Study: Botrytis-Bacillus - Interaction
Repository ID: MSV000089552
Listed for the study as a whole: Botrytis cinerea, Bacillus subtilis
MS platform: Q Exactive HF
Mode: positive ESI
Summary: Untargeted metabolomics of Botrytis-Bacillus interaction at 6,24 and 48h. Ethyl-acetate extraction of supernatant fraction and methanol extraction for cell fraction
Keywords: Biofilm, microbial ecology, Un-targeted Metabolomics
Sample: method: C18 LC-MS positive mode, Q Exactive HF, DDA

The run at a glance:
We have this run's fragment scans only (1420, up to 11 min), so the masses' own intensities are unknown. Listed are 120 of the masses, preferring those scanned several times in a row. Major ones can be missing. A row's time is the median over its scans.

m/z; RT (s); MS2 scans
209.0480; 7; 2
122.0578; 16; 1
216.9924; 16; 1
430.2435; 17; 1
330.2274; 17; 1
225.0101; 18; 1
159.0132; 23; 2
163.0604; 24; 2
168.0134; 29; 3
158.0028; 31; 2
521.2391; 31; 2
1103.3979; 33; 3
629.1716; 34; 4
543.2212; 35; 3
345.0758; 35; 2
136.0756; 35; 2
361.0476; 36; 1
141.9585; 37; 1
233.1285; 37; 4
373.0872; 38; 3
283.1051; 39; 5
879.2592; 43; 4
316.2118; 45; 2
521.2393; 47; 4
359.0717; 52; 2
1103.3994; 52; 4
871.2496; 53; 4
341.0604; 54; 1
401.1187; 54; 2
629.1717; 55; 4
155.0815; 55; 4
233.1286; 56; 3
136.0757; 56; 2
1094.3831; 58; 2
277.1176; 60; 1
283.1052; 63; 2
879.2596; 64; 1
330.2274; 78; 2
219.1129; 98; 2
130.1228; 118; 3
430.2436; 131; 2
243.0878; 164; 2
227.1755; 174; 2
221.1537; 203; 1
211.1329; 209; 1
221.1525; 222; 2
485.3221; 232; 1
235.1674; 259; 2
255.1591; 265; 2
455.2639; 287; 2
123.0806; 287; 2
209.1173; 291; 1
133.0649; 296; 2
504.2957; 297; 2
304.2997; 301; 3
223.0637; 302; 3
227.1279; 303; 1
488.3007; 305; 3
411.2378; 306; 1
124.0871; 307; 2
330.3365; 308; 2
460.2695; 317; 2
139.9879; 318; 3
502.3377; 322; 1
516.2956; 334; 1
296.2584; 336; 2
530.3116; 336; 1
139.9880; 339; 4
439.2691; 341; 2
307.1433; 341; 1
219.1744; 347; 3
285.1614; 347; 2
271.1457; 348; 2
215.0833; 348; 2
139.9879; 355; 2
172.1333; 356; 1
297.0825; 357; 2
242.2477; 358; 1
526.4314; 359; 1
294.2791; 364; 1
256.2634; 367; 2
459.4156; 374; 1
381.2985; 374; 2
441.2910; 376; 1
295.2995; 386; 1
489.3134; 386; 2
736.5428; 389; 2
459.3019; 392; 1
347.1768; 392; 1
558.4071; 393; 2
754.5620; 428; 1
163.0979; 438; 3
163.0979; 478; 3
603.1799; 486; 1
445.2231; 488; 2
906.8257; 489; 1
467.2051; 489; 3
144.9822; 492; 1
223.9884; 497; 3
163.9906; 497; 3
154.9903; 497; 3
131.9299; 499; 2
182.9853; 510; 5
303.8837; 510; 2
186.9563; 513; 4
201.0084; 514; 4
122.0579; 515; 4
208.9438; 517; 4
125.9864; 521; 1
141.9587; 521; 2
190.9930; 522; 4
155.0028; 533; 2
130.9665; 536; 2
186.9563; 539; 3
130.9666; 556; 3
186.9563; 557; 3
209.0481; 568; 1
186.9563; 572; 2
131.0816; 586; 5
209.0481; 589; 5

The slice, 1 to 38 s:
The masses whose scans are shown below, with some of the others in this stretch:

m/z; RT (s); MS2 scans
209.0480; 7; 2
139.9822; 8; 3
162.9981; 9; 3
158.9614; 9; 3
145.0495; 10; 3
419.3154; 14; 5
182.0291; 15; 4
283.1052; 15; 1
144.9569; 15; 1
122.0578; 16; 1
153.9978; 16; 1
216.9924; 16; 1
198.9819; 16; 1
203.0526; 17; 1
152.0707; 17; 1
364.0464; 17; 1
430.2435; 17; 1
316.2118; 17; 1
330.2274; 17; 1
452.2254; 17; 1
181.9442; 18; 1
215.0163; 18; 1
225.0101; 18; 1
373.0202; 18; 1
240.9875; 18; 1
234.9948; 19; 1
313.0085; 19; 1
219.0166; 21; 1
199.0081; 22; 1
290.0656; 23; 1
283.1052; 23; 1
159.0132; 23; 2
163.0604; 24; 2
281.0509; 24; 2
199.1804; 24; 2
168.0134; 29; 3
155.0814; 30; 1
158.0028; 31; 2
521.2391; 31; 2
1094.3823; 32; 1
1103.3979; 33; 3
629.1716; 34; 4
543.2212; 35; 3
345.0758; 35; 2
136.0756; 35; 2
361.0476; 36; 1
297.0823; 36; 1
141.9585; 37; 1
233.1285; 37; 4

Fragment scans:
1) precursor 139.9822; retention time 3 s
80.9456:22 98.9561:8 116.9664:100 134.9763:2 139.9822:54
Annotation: Reads as inorganic or metal-containing ion. Confidence 0.80.

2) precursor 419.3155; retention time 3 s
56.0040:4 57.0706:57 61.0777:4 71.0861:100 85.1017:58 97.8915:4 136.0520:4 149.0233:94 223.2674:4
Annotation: Assigned product ions: 149.0233 C8H5O3+, 85.1017 C6H13+, 71.0861 C5H11+, 57.0706 C4H9+. C26H43O4+; most likely C26H42O4 as [M+H]+. No structure assigned. Confidence 0.98. Likely class: Benzene and substituted derivatives.

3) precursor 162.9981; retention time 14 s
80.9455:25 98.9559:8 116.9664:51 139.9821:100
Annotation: Reads as inorganic or metal-containing ion. Confidence 0.80.

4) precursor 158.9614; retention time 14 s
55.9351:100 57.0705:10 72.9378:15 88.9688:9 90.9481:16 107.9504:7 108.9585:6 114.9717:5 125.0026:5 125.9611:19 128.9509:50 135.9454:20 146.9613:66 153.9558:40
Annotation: Reads as salt cluster ion. Confidence 0.80.

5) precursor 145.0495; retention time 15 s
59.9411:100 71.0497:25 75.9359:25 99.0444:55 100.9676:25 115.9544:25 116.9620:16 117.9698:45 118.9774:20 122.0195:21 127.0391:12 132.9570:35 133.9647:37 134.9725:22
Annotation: Neutral losses: H2O to 127.0391, CH2O2 to 99.0444, C2H2O3 to 71.0497. Ion formula C6H9O4+; adduct and structure open. A better scan would help confirm this. Much of the strong signal is not assigned to this ion.

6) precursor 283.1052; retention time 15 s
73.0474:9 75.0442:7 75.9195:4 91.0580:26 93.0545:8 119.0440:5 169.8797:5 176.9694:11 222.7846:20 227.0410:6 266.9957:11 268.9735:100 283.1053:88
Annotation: Ion formula C14H16N2NaO3+; adduct and structure open. Another ion of the same compound would help confirm this. Much of the strong signal is not assigned to this ion.

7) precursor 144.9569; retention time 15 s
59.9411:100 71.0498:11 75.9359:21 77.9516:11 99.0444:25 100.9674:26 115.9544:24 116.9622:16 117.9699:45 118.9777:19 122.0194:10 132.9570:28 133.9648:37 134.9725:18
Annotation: Reads as inorganic or metal-containing ion. Confidence 0.80.

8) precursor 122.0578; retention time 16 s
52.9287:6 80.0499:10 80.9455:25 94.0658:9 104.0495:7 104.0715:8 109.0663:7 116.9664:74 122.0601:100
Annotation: Reads as inorganic or metal-containing ion. Confidence 0.80.

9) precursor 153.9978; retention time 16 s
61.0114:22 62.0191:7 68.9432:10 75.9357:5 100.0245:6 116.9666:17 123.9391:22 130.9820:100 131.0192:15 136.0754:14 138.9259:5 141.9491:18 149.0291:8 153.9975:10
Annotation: Reads as inorganic or metal-containing ion. A better scan would help confirm this. Confidence 0.78.

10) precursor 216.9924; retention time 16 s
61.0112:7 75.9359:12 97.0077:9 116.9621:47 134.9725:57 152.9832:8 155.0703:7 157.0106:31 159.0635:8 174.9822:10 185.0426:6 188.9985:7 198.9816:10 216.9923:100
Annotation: Neutral losses: H2O to 198.9816, CO to 188.9985, C2H2O to 174.9822. Formula: undetermined. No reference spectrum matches.

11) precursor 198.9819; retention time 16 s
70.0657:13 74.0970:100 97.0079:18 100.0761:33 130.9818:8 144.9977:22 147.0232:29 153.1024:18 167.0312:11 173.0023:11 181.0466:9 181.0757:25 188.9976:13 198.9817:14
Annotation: Formula: undetermined. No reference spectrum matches.

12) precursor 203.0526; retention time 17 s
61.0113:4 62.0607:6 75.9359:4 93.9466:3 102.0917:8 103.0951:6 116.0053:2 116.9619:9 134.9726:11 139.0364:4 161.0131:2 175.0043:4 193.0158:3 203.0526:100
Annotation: Neutral losses: CH2O2 + H2O to 139.0364. Formula: undetermined. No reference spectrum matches.

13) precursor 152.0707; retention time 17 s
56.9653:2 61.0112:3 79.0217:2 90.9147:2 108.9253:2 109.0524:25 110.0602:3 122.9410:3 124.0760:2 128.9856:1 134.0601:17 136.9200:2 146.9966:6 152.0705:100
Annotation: Neutral losses: H2O to 134.0601, C2H2O to 110.0602. C8H10NO2+; most likely C8H9NO2 as [M+H]+. No structure assigned. A better scan would help confirm this. Confidence 0.76.

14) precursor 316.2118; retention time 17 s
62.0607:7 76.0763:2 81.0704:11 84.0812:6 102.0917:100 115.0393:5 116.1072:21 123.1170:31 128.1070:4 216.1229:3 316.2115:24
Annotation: [M+H]+ of C16H29NO5; a weak lead is COC(=O)CCC(=O)OCCN1C(C)(C)CC(O)CC1(C)C or something close to it. Confidence 0.52. Likely class: Fatty Acyls.
Ranked candidates for C16H29NO5 [M+H]+:
- COC(=O)CCC(=O)OCCN1C(C)(C)CC(O)CC1(C)C: 32%
- C=C(CC(=O)OC)OOCCN1C(C)(C)CC(O)CC1(C)C: 6%
- COC(=O)CCC(=O)OCCN1C(C)(C)CCC(O)C1(C)C: 5%
- COC(=O)CCC(=O)OC1CC(C)(C)N(CCO)C(C)(C)C1 (in silico): 3%
- none of these: 54%

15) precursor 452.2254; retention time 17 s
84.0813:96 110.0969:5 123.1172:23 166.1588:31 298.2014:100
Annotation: Assigned product ions: 298.2014 C16H28NO4+, 166.1588 C11H20N+, 123.1172 C9H15+, 110.0969 C7H12N+, 84.0813 C5H10N+. [M+Na]+ of C21H35NO8; a weak lead is COC(=O)CCC(=O)OCCN1C(C)(C)CC(OC(=O)CCC(=O)OC)CC1(C)C or something close to it. Confidence 0.51.
Ranked candidates for C21H35NO8 [M+Na]+:
- COC(=O)CCC(=O)OCCN1C(C)(C)CC(OC(=O)CCC(=O)OC)CC1(C)C: 49%
- none of these: 51%

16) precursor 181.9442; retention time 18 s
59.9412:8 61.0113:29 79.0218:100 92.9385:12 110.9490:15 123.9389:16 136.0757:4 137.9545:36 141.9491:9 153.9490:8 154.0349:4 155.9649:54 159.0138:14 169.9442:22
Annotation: Reads as inorganic or metal-containing ion. Confidence 0.80.

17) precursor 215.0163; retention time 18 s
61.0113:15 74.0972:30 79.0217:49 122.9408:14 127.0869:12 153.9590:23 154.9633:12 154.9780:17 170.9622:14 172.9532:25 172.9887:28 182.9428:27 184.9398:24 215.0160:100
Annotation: Reads as inorganic or metal-containing ion. Confidence 0.80.

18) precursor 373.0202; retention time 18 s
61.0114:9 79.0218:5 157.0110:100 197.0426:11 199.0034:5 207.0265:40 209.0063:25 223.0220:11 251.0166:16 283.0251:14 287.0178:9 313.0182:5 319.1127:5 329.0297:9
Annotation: Tentative formulas, best first: C12H14NaO10S+, score 0.08. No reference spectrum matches.

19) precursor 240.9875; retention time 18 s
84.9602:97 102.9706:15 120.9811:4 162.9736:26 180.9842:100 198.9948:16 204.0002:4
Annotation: Reads as inorganic or metal-containing ion. A better scan would help confirm this. Confidence 0.78.

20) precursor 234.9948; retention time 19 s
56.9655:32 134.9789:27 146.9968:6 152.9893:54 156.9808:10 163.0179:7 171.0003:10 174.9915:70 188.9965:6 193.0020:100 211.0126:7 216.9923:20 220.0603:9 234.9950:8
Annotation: Probably not a sample metabolite as such: calcium adduct ion, CaC6H11O5S+. Confidence 0.67.

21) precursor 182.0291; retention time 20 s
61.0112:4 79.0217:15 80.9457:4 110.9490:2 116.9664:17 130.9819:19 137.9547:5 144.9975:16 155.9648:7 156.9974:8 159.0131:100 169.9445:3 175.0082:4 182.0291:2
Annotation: Reads as inorganic or metal-containing ion. A better scan would help confirm this. Confidence 0.78.

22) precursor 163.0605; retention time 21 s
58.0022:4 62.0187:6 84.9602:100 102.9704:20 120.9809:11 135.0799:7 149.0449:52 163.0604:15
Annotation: Reads as siloxane background ion. Confidence 0.95.

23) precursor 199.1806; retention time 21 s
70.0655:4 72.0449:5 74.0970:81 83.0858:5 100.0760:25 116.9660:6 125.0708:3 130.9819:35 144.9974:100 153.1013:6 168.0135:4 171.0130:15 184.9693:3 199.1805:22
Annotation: Fragments: 100.0760 C5H10NO+, 74.0970 C4H12N+, 72.0449 C3H6NO+. C11H23N2O+; most likely C11H22N2O as [M+H]+. No structure assigned. Much of the strong signal is not assigned to this ion.

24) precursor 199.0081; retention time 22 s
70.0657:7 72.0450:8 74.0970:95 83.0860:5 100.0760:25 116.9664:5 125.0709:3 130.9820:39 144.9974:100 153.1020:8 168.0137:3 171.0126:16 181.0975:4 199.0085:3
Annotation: Neutral losses: CO to 171.0126. Formula: undetermined. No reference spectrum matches.

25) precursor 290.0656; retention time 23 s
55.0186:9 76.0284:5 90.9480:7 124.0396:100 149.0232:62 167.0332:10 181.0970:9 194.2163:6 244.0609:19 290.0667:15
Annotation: Neutral losses: CH2O2 to 244.0609. Fragments: 244.0609 C13H10NO4+, 149.0232 C8H5O3+, 124.0396 C6H6NO2+. C14H12NO6+; most likely C14H11NO6 as [M+H]+. No structure assigned. Confidence 0.88.

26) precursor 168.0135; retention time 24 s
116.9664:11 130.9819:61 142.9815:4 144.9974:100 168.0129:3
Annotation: Reads as inorganic or metal-containing ion. A better scan would help confirm this. Confidence 0.78.

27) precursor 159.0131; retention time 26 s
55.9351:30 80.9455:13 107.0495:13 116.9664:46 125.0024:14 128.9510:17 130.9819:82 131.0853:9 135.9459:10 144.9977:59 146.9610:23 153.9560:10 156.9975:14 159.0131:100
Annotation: Reads as inorganic or metal-containing ion. Confidence 0.80.

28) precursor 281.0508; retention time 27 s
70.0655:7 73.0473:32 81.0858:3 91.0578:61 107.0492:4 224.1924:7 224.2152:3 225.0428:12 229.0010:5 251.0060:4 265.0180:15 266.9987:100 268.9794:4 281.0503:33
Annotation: Reads as siloxane background ion. Confidence 0.95.

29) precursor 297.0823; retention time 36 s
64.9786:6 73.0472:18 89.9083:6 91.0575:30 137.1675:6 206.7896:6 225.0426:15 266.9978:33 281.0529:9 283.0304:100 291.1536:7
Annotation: Probably not a sample metabolite as such: iron adduct ion, FeC10H25O4S+. Confidence 0.68.

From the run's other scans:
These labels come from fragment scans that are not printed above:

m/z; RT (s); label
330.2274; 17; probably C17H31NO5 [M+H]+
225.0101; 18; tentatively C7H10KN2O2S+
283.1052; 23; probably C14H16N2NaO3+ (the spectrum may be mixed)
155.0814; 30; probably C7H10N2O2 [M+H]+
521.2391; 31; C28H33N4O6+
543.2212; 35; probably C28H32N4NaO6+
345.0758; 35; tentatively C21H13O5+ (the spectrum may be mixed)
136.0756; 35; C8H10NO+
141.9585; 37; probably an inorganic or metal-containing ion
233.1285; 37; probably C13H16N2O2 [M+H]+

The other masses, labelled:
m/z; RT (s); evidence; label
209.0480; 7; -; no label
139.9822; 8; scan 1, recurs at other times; probably an inorganic or metal-containing ion (perhaps background, or a peak's tail)
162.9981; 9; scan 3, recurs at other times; probably an inorganic or metal-containing ion (perhaps background, or a peak's tail)
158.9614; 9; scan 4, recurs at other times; probably a salt cluster ion (perhaps background, or a peak's tail)
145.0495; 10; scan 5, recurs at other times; probably C6H9O4+ (the spectrum may be mixed) (perhaps background, or a peak's tail)
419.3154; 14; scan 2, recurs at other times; probably C26H42O4 [M+H]+ (perhaps background, or a peak's tail)
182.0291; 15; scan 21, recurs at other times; probably an inorganic or metal-containing ion (perhaps background, or a peak's tail)
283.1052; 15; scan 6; probably C14H16N2NaO3+ (the spectrum may be mixed)
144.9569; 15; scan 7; probably an inorganic or metal-containing ion
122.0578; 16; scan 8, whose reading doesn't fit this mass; no label
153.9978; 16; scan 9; probably an inorganic or metal-containing ion
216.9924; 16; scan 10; no label
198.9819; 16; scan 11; no label
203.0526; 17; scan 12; no label
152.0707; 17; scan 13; probably C8H9NO2 [M+H]+
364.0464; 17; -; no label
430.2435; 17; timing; probably [M+H]+ of the molecule that gives 452.2254 (C21H35NO8), usually a lab contaminant
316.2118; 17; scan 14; tentatively COC(=O)CCC(=O)OCCN1C(C)(C)CC(O)CC1(C)C or an isomer, C16H29NO5 [M+H]+, usually a lab contaminant
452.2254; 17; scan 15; tentatively COC(=O)CCC(=O)OCCN1C(C)(C)CC(OC(=O)CCC(=O)OC)CC1(C)C or an isomer, C21H35NO8 [M+Na]+, usually a lab contaminant
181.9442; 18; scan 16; probably an inorganic or metal-containing ion
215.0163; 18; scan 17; probably an inorganic or metal-containing ion
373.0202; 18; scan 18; no label
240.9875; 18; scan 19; probably an inorganic or metal-containing ion
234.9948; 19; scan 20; probably a calcium adduct ion
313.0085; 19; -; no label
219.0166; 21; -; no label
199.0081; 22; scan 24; no label
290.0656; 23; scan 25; probably C14H11NO6 [M+H]+
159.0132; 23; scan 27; probably an inorganic or metal-containing ion
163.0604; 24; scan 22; probably a siloxane background ion
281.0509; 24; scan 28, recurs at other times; probably a siloxane background ion (perhaps background, or a peak's tail)
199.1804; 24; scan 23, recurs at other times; probably C11H22N2O [M+H]+ (the spectrum may be mixed) (perhaps background, or a peak's tail)
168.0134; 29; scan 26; probably an inorganic or metal-containing ion
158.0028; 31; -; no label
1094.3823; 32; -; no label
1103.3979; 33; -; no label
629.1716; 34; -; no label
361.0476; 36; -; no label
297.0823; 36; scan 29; probably an iron adduct ion

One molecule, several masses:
- At 17 s, 2 masses probably come from one molecule, tentatively COC(=O)CCC(=O)OCCN1C(C)(C)CC(OC(=O)CCC(=O)OC)CC1(C)C or an isomer (C21H35NO8), usually a lab contaminant: 452.2254 [M+Na]+ and 430.2435 [M+H]+.